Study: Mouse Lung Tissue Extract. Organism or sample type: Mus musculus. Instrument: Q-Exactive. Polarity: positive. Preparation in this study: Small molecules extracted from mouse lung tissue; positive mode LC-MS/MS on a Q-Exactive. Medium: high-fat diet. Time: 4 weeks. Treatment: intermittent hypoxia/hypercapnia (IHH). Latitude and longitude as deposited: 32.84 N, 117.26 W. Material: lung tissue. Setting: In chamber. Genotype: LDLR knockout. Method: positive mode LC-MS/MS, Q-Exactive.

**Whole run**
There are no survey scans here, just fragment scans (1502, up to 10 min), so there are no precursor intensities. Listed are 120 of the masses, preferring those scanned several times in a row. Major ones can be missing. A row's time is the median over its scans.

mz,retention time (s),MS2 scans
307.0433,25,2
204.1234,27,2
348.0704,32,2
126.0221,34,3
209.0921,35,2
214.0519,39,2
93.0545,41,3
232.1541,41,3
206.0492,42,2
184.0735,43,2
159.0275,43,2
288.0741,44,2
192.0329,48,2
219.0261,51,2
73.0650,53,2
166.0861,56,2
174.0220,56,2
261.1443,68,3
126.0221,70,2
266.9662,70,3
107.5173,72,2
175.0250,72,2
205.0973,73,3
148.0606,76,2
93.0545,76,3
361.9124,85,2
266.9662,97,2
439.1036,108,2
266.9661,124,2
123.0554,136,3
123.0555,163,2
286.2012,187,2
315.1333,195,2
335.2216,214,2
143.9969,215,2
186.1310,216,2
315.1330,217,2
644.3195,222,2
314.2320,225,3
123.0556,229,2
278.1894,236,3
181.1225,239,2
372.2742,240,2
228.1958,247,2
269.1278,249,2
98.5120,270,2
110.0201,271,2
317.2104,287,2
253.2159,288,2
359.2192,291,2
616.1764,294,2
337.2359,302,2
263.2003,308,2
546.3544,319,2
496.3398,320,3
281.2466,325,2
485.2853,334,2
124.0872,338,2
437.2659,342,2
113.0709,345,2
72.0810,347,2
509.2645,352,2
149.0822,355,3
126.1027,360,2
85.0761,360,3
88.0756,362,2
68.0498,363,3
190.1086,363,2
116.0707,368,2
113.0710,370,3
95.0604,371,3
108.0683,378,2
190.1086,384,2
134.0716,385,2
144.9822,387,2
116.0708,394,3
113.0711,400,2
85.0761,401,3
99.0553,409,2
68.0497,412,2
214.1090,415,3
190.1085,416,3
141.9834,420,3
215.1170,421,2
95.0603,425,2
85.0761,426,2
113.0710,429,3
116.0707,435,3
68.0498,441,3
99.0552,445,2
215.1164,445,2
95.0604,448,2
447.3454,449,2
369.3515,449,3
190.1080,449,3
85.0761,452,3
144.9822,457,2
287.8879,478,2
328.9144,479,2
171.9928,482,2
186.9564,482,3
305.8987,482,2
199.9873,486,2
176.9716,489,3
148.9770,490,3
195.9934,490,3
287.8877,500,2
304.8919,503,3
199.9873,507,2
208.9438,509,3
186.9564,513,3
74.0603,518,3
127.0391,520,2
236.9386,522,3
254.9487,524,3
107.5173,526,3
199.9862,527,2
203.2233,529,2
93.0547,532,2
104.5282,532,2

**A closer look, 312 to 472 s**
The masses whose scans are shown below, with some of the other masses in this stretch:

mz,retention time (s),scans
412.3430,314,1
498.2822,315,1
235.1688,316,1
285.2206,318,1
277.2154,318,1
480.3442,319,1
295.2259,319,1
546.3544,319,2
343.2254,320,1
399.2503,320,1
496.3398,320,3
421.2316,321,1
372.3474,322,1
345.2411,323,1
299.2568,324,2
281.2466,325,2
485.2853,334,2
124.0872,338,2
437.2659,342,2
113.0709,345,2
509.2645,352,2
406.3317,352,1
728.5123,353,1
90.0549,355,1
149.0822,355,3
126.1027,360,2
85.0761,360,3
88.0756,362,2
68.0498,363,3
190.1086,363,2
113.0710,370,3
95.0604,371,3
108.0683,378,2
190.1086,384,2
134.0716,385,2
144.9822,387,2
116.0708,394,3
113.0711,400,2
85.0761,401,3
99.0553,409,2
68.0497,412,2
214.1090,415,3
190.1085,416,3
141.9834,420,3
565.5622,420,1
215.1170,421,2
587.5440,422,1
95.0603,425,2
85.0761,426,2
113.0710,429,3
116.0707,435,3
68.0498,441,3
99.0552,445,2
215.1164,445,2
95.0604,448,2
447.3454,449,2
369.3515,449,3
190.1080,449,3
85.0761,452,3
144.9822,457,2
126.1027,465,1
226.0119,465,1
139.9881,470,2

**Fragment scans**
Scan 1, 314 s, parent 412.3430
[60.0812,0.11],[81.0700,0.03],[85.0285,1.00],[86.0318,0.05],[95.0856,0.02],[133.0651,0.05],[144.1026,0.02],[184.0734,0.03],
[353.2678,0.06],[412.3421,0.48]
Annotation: acylcarnitine; CAR 17:1; C24H45NO4; [M+H]+.
Fragment ions:
  m/z 60.0812 C3H10N+
  m/z 85.0285 C4H5O2+
  m/z 133.0651 C9H9O+
  m/z 353.2678 C21H37O4+ (loss of C3H9N)
  m/z 412.3421 C24H46NO4+ precursor

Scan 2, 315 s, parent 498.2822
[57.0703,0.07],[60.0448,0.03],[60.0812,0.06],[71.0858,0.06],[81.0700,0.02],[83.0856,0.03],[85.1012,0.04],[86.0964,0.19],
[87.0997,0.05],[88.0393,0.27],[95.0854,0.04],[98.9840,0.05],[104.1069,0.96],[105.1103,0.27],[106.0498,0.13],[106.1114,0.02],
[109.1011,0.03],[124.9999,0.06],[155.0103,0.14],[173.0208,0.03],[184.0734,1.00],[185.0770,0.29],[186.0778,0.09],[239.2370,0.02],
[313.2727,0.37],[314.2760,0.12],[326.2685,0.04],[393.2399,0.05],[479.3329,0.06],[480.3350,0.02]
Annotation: Tentatively the lipid LPS 16:0 (C22H44NO9P, [M+H]+). This scan alone may not settle the call. Confidence 0.51.
Fragment ions:
  m/z 57.0703 C4H9+
  m/z 60.0812 C3H10N+
  m/z 71.0858 C5H11+
  m/z 85.1012 C6H13+
  m/z 86.0964 C5H12N+
  m/z 88.0393 C3H6NO2+
  m/z 95.0854 C7H11+
  m/z 98.9840 H4O4P+
  m/z 104.1069 C5H14NO+
  m/z 106.0498 C3H8NO3+
  m/z 124.9999 C2H6O4P+
  m/z 155.0103 C3H8O5P+
  m/z 184.0734 C5H15NO4P+
  m/z 313.2727 C19H37O3+
  m/z 393.2399 C19H38O6P+

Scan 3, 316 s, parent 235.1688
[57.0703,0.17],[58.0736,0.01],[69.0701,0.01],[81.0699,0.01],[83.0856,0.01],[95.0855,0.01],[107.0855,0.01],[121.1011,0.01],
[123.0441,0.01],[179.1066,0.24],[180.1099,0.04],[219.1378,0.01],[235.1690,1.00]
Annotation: Ion formula C15H23O2+; adduct and structure open. Confidence 1.00.
Fragment ions:
  m/z 57.0703 C4H9+
  m/z 123.0441 C7H7O2+
  m/z 179.1066 C11H15O2+ (loss of C4H8)
  m/z 235.1690 C15H23O2+ precursor

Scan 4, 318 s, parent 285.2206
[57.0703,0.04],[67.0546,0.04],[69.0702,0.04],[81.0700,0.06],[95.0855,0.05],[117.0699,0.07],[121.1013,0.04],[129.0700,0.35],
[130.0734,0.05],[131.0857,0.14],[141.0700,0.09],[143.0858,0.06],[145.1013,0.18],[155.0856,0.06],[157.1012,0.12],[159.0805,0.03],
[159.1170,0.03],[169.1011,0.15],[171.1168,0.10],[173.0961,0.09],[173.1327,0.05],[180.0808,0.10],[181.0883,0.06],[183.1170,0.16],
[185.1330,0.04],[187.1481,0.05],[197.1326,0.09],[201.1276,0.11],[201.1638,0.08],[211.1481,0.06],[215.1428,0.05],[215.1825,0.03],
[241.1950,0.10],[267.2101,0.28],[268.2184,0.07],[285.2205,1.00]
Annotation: Ion formula C20H29O+; adduct and structure open. Confidence 1.00.
Fragment ions:
  m/z 57.0703 C4H9+
  m/z 67.0546 C5H7+
  m/z 69.0702 C5H9+
  m/z 81.0700 C6H9+
  m/z 95.0855 C7H11+
  m/z 117.0699 C9H9+
  m/z 121.1013 C9H13+
  m/z 129.0700 C10H9+
  m/z 131.0857 C10H11+
  m/z 141.0700 C11H9+
  m/z 143.0858 C11H11+
  m/z 145.1013 C11H13+
  m/z 155.0856 C12H11+
  m/z 157.1012 C12H13+
  m/z 159.0805 C11H11O+
  m/z 159.1170 C12H15+
  m/z 169.1011 C13H13+
  m/z 171.1168 C13H15+
  m/z 173.0961 C12H13O+
  m/z 173.1327 C13H17+
  m/z 183.1170 C14H15+
  m/z 185.1330 C14H17+
  m/z 187.1481 C14H19+ (loss of C6H10O)
  m/z 197.1326 C15H17+ (loss of C5H12O)
  m/z 201.1276 C14H17O+ (loss of C6H12)
  m/z 201.1638 C15H21+ (loss of C5H8O)
  m/z 211.1481 C16H19+ (loss of C4H10O)
  m/z 215.1428 C15H19O+ (loss of C5H10)
  m/z 241.1950 C18H25+ (loss of C2H4O)
  m/z 267.2101 C20H27+ (loss of H2O)
  m/z 268.2184 C20H28+•
  m/z 285.2205 C20H29O+ precursor

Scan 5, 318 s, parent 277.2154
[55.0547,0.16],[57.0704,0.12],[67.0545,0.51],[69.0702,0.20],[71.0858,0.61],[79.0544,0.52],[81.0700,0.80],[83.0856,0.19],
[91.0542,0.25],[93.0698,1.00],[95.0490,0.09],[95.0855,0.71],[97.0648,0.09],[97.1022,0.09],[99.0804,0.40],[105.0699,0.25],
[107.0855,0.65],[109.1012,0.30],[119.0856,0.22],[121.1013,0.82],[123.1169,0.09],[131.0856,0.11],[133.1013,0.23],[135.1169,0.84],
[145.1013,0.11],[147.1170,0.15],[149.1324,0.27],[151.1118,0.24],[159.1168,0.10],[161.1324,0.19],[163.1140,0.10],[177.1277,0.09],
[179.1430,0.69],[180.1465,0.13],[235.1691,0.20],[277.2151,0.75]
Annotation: Ion formula C18H29O2+; adduct and structure open. Confidence 1.00.
Fragment ions:
  m/z 55.0547 C4H7+
  m/z 57.0704 C4H9+
  m/z 67.0545 C5H7+
  m/z 69.0702 C5H9+
  m/z 71.0858 C5H11+
  m/z 79.0544 C6H7+
  m/z 81.0700 C6H9+
  m/z 83.0856 C6H11+
  m/z 91.0542 C7H7+
  m/z 93.0698 C7H9+
  m/z 95.0490 C6H7O+
  m/z 95.0855 C7H11+
  m/z 97.0648 C6H9O+
  m/z 97.1022 C7H13+
  m/z 99.0804 C6H11O+
  m/z 105.0699 C8H9+
  m/z 107.0855 C8H11+
  m/z 109.1012 C8H13+
  m/z 119.0856 C9H11+
  m/z 121.1013 C9H13+
  m/z 123.1169 C9H15+
  m/z 131.0856 C10H11+
  m/z 133.1013 C10H13+
  m/z 135.1169 C10H15+
  m/z 145.1013 C11H13+
  m/z 147.1170 C11H15+
  m/z 149.1324 C11H17+
  m/z 151.1118 C10H15O+
  m/z 159.1168 C12H15+
  m/z 161.1324 C12H17+
  m/z 177.1277 C12H17O+
  m/z 179.1430 C12H19O+ (loss of C6H10O)
  m/z 235.1691 C15H23O2+ (loss of C3H6)
  m/z 277.2151 C18H29O2+ precursor

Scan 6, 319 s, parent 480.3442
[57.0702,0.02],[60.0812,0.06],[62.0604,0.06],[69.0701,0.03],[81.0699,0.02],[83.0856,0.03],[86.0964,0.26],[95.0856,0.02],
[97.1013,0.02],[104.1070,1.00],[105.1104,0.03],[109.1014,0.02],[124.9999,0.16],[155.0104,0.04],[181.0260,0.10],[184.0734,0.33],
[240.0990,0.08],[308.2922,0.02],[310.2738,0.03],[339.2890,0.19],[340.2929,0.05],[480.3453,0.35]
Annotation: C24H51NO6P+; most likely C24H50NO6P as [M+H]+. No structure assigned. Confidence 0.94. Likely class: Glycerophospholipids.
Fragment ions:
  m/z 60.0812 C3H10N+
  m/z 62.0604 C2H8NO+
  m/z 86.0964 C5H12N+
  m/z 104.1070 C5H14NO+
  m/z 124.9999 C2H6O4P+
  m/z 181.0260 C5H10O5P+
  m/z 184.0734 C5H15NO4P+
  m/z 240.0990 C8H19NO5P+
  m/z 339.2890 C21H39O3+
  m/z 480.3453 C24H51NO6P+ precursor

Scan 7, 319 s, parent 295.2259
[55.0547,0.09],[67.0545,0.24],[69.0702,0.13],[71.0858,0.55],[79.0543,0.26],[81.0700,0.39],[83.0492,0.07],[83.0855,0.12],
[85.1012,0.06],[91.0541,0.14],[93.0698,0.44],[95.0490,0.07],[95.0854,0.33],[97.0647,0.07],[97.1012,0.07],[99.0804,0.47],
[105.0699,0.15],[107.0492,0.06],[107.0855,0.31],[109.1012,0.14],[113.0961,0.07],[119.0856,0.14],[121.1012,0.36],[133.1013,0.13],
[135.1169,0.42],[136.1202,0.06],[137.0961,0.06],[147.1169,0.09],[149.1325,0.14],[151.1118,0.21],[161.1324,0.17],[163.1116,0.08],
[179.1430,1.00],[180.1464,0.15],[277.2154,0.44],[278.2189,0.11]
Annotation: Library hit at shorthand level: FA 18:3;O | C18H30O3 | [M+H]+.
Fragment ions:
  m/z 55.0547 C4H7+
  m/z 67.0545 C5H7+
  m/z 69.0702 C5H9+
  m/z 71.0858 C5H11+
  m/z 79.0543 C6H7+
  m/z 81.0700 C6H9+
  m/z 83.0492 C5H7O+
  m/z 83.0855 C6H11+
  m/z 91.0541 C7H7+
  m/z 93.0698 C7H9+
  m/z 95.0490 C6H7O+
  m/z 95.0854 C7H11+
  m/z 97.0647 C6H9O+
  m/z 97.1012 C7H13+
  m/z 99.0804 C6H11O+
  m/z 105.0699 C8H9+
  m/z 107.0492 C7H7O+
  m/z 107.0855 C8H11+
  m/z 109.1012 C8H13+
  m/z 119.0856 C9H11+
  m/z 121.1012 C9H13+
  m/z 133.1013 C10H13+
  m/z 135.1169 C10H15+
  m/z 137.0961 C9H13O+
  m/z 147.1169 C11H15+
  m/z 149.1325 C11H17+
  m/z 151.1118 C10H15O+
  m/z 161.1324 C12H17+
  m/z 163.1116 C11H15O+
  m/z 179.1430 C12H19O+
  m/z 277.2154 C18H29O2+ (loss of H2O)

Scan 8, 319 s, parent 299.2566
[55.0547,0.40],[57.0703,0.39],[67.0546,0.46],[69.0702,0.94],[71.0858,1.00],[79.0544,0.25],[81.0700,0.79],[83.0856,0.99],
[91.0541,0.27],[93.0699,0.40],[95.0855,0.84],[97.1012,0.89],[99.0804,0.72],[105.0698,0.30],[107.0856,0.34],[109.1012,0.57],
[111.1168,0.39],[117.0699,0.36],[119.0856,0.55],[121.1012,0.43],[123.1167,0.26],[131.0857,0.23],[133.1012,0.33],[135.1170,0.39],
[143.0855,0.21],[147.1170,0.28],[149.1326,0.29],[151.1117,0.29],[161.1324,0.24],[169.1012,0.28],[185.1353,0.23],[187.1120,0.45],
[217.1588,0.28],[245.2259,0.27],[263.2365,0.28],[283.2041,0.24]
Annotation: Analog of FA 18:3;O; mass difference +4.0313, +H4. Formula C18H34O3, [M+H]+. The scaffold is a hypothesis.
Fragment ions:
  m/z 55.0547 C4H7+
  m/z 57.0703 C4H9+
  m/z 67.0546 C5H7+
  m/z 69.0702 C5H9+
  m/z 71.0858 C5H11+
  m/z 79.0544 C6H7+
  m/z 81.0700 C6H9+
  m/z 83.0856 C6H11+
  m/z 91.0541 C7H7+
  m/z 93.0699 C7H9+
  m/z 95.0855 C7H11+
  m/z 97.1012 C7H13+
  m/z 99.0804 C6H11O+
  m/z 105.0698 C8H9+
  m/z 107.0856 C8H11+
  m/z 109.1012 C8H13+
  m/z 111.1168 C8H15+
  m/z 119.0856 C9H11+
  m/z 121.1012 C9H13+
  m/z 123.1167 C9H15+
  m/z 131.0857 C10H11+
  m/z 133.1012 C10H13+
  m/z 135.1170 C10H15+
  m/z 147.1170 C11H15+
  m/z 149.1326 C11H17+
  m/z 151.1117 C10H15O+
  m/z 161.1324 C12H17+

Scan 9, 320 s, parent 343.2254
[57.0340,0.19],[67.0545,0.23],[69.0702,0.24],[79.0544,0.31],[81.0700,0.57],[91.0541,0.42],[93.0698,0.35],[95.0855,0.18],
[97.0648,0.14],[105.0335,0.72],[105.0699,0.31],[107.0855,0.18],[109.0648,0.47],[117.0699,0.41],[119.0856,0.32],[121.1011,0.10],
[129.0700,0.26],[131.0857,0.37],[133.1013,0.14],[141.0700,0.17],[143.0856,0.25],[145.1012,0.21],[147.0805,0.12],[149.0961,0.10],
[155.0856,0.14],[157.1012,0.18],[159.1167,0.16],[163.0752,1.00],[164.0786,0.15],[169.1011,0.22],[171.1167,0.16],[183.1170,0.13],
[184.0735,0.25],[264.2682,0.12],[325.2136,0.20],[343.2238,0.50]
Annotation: Ion formula C22H31O3+; adduct and structure open. Confidence 0.99.
Fragment ions:
  m/z 57.0340 C3H5O+
  m/z 67.0545 C5H7+
  m/z 69.0702 C5H9+
  m/z 79.0544 C6H7+
  m/z 81.0700 C6H9+
  m/z 91.0541 C7H7+
  m/z 93.0698 C7H9+
  m/z 95.0855 C7H11+
  m/z 97.0648 C6H9O+
  m/z 105.0335 C7H5O+
  m/z 105.0699 C8H9+
  m/z 107.0855 C8H11+
  m/z 109.0648 C7H9O+
  m/z 117.0699 C9H9+
  m/z 119.0856 C9H11+
  m/z 121.1011 C9H13+
  m/z 129.0700 C10H9+
  m/z 131.0857 C10H11+
  m/z 133.1013 C10H13+
  m/z 141.0700 C11H9+
  m/z 143.0856 C11H11+
  m/z 145.1012 C11H13+
  m/z 147.0805 C10H11O+
  m/z 149.0961 C10H13O+
  m/z 155.0856 C12H11+
  m/z 157.1012 C12H13+
  m/z 159.1167 C12H15+
  m/z 163.0752 C10H11O2+
  m/z 169.1011 C13H13+
  m/z 171.1167 C13H15+
  m/z 183.1170 C14H15+
  m/z 343.2238 C22H31O3+ precursor

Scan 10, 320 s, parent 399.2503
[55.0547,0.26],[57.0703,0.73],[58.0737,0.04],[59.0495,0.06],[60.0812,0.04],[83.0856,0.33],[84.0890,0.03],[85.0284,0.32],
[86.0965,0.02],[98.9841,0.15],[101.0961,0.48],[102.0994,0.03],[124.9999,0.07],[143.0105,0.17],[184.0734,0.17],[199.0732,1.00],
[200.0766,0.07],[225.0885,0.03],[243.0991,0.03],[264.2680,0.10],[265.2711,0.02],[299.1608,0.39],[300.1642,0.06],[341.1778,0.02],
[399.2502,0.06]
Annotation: [M+H]+ of C18H39O7P: Tri(butoxyethyl)phosphate, CCCCOCCOP(=O)(OCCOCCCC)OCCOCCCC. Confidence 0.95.
Fragment ions:
  m/z 55.0547 C4H7+
  m/z 57.0703 C4H9+ from *CCCC
  m/z 59.0495 C3H7O+
  m/z 83.0856 C6H11+
  m/z 85.0284 C4H5O2+
  m/z 98.9841 H4O4P+
  m/z 101.0961 C6H13O+ from *CCOCCCC
  m/z 124.9999 C2H6O4P+
  m/z 143.0105 C2H8O5P+
  m/z 199.0732 C6H16O5P+
  m/z 299.1608 C12H28O6P+ from *OP(=O)(OCCOCCCC)OCCOCCCC
  m/z 399.2502 C18H40O7P+ precursor
Chance of each structure for C18H39O7P [M+H]+:
  0.95 Tri(butoxyethyl)phosphate, CCCCOCCOP(=O)(OCCOCCCC)OCCOCCCC
  0.05 something else

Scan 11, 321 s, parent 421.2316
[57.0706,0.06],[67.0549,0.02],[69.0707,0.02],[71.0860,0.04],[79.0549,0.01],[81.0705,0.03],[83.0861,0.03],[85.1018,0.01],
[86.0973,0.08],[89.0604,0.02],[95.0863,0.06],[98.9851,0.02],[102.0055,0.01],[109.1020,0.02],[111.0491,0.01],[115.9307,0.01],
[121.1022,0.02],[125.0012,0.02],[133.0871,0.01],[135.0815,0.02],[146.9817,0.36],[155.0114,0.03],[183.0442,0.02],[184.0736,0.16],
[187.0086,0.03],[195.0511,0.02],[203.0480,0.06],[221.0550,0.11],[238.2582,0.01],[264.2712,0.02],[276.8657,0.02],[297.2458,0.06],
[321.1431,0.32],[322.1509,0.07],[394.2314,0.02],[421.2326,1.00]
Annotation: Elutes with scan 10, and the two masses fit one molecule, C18H39O7P, as [M+H]+ there and [M+Na]+ here. From this scan alone: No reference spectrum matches. Formula: undetermined. Low-mass fragments fit 109.1020 C8H13+, 95.0863 C7H11+, 86.0973 C5H12N+, 83.0861 C6H11+, 81.0705 C6H9+, 71.0860 C5H11+, 69.0707 C5H9+, 57.0706 C4H9+.

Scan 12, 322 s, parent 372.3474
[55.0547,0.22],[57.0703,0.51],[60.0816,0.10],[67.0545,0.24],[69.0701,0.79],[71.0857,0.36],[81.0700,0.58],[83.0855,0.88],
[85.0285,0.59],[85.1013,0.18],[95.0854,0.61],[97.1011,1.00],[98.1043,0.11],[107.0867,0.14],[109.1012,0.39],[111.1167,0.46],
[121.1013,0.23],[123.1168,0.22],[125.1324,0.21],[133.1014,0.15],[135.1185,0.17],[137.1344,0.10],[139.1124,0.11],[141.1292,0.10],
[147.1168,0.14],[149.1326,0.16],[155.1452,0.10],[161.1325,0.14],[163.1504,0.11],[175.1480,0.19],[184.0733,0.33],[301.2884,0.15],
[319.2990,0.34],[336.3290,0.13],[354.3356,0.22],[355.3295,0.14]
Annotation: Formula only (level 4): C22H45NO3, [M+H]+.
Fragment ions:
  m/z 55.0547 C4H7+
  m/z 57.0703 C4H9+
  m/z 60.0816 C3H10N+
  m/z 67.0545 C5H7+
  m/z 69.0701 C5H9+
  m/z 71.0857 C5H11+
  m/z 81.0700 C6H9+
  m/z 83.0855 C6H11+
  m/z 85.0285 C4H5O2+
  m/z 85.1013 C6H13+
  m/z 95.0854 C7H11+
  m/z 97.1011 C7H13+
  m/z 109.1012 C8H13+
  m/z 111.1167 C8H15+
  m/z 121.1013 C9H13+
  m/z 123.1168 C9H15+
  m/z 125.1324 C9H17+
  m/z 133.1014 C10H13+
  m/z 139.1124 C9H15O+
  m/z 147.1168 C11H15+
  m/z 149.1326 C11H17+
  m/z 161.1325 C12H17+
  m/z 175.1480 C13H19+
  m/z 301.2884 C22H37+
  m/z 319.2990 C22H39O+ (loss of 2 H2O + NH3)
  m/z 354.3356 C22H44NO2+ (loss of H2O)

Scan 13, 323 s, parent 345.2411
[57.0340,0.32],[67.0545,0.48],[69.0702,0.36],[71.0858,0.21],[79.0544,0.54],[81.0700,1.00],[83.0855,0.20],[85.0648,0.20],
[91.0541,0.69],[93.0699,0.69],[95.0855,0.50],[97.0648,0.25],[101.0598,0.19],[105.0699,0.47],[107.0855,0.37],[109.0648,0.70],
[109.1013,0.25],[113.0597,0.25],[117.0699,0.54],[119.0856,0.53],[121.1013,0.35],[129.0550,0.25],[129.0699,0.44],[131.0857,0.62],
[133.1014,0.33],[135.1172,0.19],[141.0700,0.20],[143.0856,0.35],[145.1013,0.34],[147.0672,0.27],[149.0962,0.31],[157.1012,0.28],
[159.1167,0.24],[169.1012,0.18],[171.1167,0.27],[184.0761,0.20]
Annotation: Ion formula C22H33O3+; adduct and structure open. Confidence 0.99.
Fragment ions:
  m/z 57.0340 C3H5O+
  m/z 67.0545 C5H7+
  m/z 69.0702 C5H9+
  m/z 71.0858 C5H11+
  m/z 79.0544 C6H7+
  m/z 81.0700 C6H9+
  m/z 83.0855 C6H11+
  m/z 85.0648 C5H9O+
  m/z 91.0541 C7H7+
  m/z 93.0699 C7H9+
  m/z 95.0855 C7H11+
  m/z 97.0648 C6H9O+
  m/z 101.0598 C5H9O2+
  m/z 105.0699 C8H9+
  m/z 107.0855 C8H11+
  m/z 109.0648 C7H9O+
  m/z 109.1013 C8H13+
  m/z 113.0597 C6H9O2+
  m/z 117.0699 C9H9+
  m/z 119.0856 C9H11+
  m/z 121.1013 C9H13+
  m/z 129.0550 C6H9O3+
  m/z 129.0699 C10H9+
  m/z 131.0857 C10H11+
  m/z 133.1014 C10H13+
  m/z 135.1172 C10H15+
  m/z 141.0700 C11H9+
  m/z 143.0856 C11H11+
  m/z 145.1013 C11H13+
  m/z 149.0962 C10H13O+
  m/z 157.1012 C12H13+
  m/z 159.1167 C12H15+
  m/z 169.1012 C13H13+
  m/z 171.1167 C13H15+

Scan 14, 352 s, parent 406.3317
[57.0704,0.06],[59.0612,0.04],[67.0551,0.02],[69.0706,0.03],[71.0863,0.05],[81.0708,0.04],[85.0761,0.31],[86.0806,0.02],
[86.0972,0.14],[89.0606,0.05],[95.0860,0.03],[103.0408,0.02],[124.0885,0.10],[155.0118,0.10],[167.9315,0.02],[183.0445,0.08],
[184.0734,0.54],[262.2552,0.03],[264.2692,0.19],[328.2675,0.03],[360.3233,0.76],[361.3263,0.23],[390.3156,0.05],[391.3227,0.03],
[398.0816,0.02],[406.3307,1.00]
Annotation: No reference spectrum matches. Formula: undetermined. Low-mass fragments fit 89.0606 C4H9O2+, 86.0972 C5H12N+, 85.0761 C4H9N2+, 71.0863 C5H11+, 57.0704 C4H9+.

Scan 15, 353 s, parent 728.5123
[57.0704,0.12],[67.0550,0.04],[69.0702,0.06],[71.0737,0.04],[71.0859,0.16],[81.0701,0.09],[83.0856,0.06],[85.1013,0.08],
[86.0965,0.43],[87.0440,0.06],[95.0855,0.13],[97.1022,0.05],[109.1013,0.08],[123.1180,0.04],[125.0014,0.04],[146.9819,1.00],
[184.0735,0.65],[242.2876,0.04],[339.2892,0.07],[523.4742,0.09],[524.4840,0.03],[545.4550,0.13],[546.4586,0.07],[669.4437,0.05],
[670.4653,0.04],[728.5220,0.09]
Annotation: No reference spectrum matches. Formula: undetermined. Low-mass fragments fit 109.1013 C8H13+, 95.0855 C7H11+, 87.0440 C4H7O2+, 86.0965 C5H12N+, 85.1013 C6H13+, 83.0856 C6H11+, 81.0701 C6H9+, 71.0859 C5H11+, 69.0702 C5H9+, 57.0704 C4H9+.

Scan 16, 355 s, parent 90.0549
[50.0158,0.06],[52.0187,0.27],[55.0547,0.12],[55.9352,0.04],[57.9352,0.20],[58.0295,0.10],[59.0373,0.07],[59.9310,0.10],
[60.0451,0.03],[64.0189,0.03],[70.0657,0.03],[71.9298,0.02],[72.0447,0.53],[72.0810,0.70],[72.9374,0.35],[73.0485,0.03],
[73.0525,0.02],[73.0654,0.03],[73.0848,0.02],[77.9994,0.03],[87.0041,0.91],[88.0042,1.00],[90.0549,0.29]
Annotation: C3H8NO2+; most likely C3H7NO2 as [M+H]+. No structure assigned. Some main peaks are unassigned, so the spectrum may be mixed.

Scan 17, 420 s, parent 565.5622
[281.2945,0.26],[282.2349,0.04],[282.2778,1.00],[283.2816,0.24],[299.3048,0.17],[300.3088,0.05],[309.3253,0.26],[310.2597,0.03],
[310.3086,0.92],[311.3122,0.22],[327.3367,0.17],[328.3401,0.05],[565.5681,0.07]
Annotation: [M+H]+ of C36H72N2O2; probably N-[2-(hexadecanoylamino)ethyl]octadecanamide, CCCCCCCCCCCCCCCCCC(=O)NCCNC(=O)CCCCCCCCCCCCCCC or a near isomer. Confidence 0.73. Likely class: Fatty Acyls.
Fragment ions:
  m/z 281.2945 C18H37N2+
  m/z 282.2778 C18H36NO+
  m/z 299.3048 C18H39N2O+
  m/z 309.3253 C20H41N2+
  m/z 310.3086 C20H40NO+
  m/z 327.3367 C20H43N2O+
  m/z 565.5681 C36H73N2O2+ precursor

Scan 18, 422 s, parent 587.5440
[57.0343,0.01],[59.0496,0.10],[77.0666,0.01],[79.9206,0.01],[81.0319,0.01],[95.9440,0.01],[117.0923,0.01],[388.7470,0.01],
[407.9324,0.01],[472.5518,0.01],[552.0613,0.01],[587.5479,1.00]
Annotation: Elutes with scan 17, and the two masses fit one molecule, C36H72N2O2, as [M+H]+ there and [M+Na]+ here. Tentatively N-[2-(hexadecanoylamino)ethyl]octadecanamide, CCCCCCCCCCCCCCCCCC(=O)NCCNC(=O)CCCCCCCCCCCCCCC or a related isomer (C36H72N2O2, [M+Na]+). Another ion of the same compound would help confirm this. Confidence 0.61.
Fragment ions:
  m/z 57.0343 C3H5O+
  m/z 59.0496 C3H7O+
  m/z 81.0319 C3H6NaO+
  m/z 587.5479 C36H72N2NaO2+ precursor

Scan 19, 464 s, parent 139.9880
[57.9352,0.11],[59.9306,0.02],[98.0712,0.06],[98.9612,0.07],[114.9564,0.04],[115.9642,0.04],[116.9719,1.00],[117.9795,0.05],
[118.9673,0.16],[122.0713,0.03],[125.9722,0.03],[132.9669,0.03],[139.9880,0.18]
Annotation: Likely inorganic or metal-containing ion. Confidence 0.80.

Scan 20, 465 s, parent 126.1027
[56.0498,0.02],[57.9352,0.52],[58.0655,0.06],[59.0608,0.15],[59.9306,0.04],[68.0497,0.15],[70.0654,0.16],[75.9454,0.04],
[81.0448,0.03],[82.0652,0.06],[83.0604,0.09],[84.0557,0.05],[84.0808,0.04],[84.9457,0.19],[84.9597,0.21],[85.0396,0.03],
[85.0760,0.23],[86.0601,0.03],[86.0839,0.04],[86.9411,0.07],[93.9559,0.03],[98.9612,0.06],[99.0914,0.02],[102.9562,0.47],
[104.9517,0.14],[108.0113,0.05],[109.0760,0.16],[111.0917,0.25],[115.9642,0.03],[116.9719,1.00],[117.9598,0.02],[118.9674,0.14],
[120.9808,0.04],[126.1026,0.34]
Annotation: C6H12N3+; most likely C6H11N3 as [M+H]+. No structure assigned. Some main peaks are unassigned, so the spectrum may be mixed.

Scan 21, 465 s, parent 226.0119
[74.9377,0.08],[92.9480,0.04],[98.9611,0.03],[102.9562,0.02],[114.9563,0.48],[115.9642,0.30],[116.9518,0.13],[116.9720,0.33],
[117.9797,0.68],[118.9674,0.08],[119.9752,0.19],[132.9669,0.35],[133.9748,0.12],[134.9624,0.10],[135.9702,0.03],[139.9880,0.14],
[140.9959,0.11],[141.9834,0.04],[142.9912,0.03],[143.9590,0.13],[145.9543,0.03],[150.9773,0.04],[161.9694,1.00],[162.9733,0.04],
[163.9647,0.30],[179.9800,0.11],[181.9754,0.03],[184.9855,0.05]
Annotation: Likely inorganic or metal-containing ion. Confidence 0.80.

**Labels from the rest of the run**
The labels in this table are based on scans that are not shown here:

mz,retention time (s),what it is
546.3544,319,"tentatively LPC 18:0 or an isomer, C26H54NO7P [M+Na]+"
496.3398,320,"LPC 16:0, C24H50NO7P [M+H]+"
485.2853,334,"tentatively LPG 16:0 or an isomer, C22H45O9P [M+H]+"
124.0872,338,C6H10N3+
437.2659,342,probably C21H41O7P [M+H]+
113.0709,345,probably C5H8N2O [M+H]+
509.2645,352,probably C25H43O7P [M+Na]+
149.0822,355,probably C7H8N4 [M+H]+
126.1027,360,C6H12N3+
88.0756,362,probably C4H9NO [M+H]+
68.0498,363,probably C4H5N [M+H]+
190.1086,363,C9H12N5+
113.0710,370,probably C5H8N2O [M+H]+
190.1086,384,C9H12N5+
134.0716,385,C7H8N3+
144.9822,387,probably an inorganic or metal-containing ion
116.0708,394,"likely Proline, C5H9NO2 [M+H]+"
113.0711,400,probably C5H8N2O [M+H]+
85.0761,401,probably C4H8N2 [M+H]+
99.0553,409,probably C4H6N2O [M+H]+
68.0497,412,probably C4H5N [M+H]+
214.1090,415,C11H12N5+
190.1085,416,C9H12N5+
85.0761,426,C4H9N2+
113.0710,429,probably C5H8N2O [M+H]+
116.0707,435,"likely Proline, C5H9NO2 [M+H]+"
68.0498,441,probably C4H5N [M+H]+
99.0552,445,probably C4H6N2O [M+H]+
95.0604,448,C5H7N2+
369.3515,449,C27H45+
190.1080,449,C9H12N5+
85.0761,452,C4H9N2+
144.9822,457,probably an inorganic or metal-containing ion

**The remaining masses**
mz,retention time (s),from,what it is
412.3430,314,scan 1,"CAR 17:1, C24H45NO4 [M+H]+"
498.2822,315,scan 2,"tentatively LPS 16:0, C22H44NO9P [M+H]+"
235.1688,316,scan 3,C15H23O2+
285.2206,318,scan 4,C20H29O+
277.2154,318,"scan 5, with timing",probably [M+H-H2O]+ of the molecule that gives 295.2259 (putatively FA 18:3;O)
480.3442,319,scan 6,probably C24H50NO6P [M+H]+
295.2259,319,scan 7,"putatively FA 18:3;O, C18H30O3 [M+H]+"
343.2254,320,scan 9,C22H31O3+
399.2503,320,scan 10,"Tri(butoxyethyl)phosphate, C18H39O7P [M+H]+, usually a lab contaminant"
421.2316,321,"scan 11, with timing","probably [M+Na]+ of the molecule that gives 399.2503 (Tri(butoxyethyl)phosphate), usually a lab contaminant"
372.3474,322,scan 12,probably C22H45NO3 [M+H]+
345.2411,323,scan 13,C22H33O3+
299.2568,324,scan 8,probably C18H34O3 [M+H]+
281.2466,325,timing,probably [M+H-H2O]+ of the molecule that gives 299.2568 (C18H34O3)
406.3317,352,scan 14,not assigned
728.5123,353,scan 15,not assigned
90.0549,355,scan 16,probably C3H7NO2 [M+H]+ (the spectrum may be mixed)
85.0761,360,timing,probably [M+NH4]+ of the molecule that gives 68.0498 (C4H5N)
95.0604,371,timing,probably [M+H-H2O]+ of the molecule that gives 113.0710 (C5H8N2O)
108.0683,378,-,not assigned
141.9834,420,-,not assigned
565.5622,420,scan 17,"likely N-[2-(hexadecanoylamino)ethyl]octadecanamide or an isomer, C36H72N2O2 [M+H]+, usually a lab contaminant"
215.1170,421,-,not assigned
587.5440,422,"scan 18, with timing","probably [M+Na]+ of the molecule that gives 565.5622 (likely N-[2-(hexadecanoylamino)ethyl]octadecanamide or an isomer), usually a lab contaminant"
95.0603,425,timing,probably [M+H-H2O]+ of the molecule that gives 113.0710 (C5H8N2O)
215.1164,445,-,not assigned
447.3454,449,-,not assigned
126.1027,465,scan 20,probably C6H11N3 [M+H]+ (the spectrum may be mixed)
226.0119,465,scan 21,probably an inorganic or metal-containing ion
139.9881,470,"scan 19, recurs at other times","probably an inorganic or metal-containing ion (perhaps background, or a peak's tail)"

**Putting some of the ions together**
- At 319 s, 2 masses probably come from one molecule, putatively FA 18:3;O (C18H30O3): 295.2259 [M+H]+ and 277.2154 [M+H-H2O]+.
- At 320 s, 2 masses probably come from one molecule, Tri(butoxyethyl)phosphate (C18H39O7P), usually a lab contaminant: 399.2503 [M+H]+ and 421.2316 [M+Na]+.
- At 324 s, 2 masses probably come from one molecule, C18H34O3: 299.2568 [M+H]+ and 281.2466 [M+H-H2O]+.
- At 363 s, 2 masses probably come from one molecule, C4H5N: 68.0498 [M+H]+ and 85.0761 [M+NH4]+.
- At 370 s, 2 masses probably come from one molecule, C5H8N2O: 113.0710 [M+H]+ and 95.0604 [M+H-H2O]+.
- At 420 s, 2 masses probably come from one molecule, likely N-[2-(hexadecanoylamino)ethyl]octadecanamide or an isomer (C36H72N2O2), usually a lab contaminant: 565.5622 [M+H]+ and 587.5440 [M+Na]+.
- At 429 s, 2 masses probably come from one molecule, C5H8N2O: 113.0710 [M+H]+ and 95.0603 [M+H-H2O]+.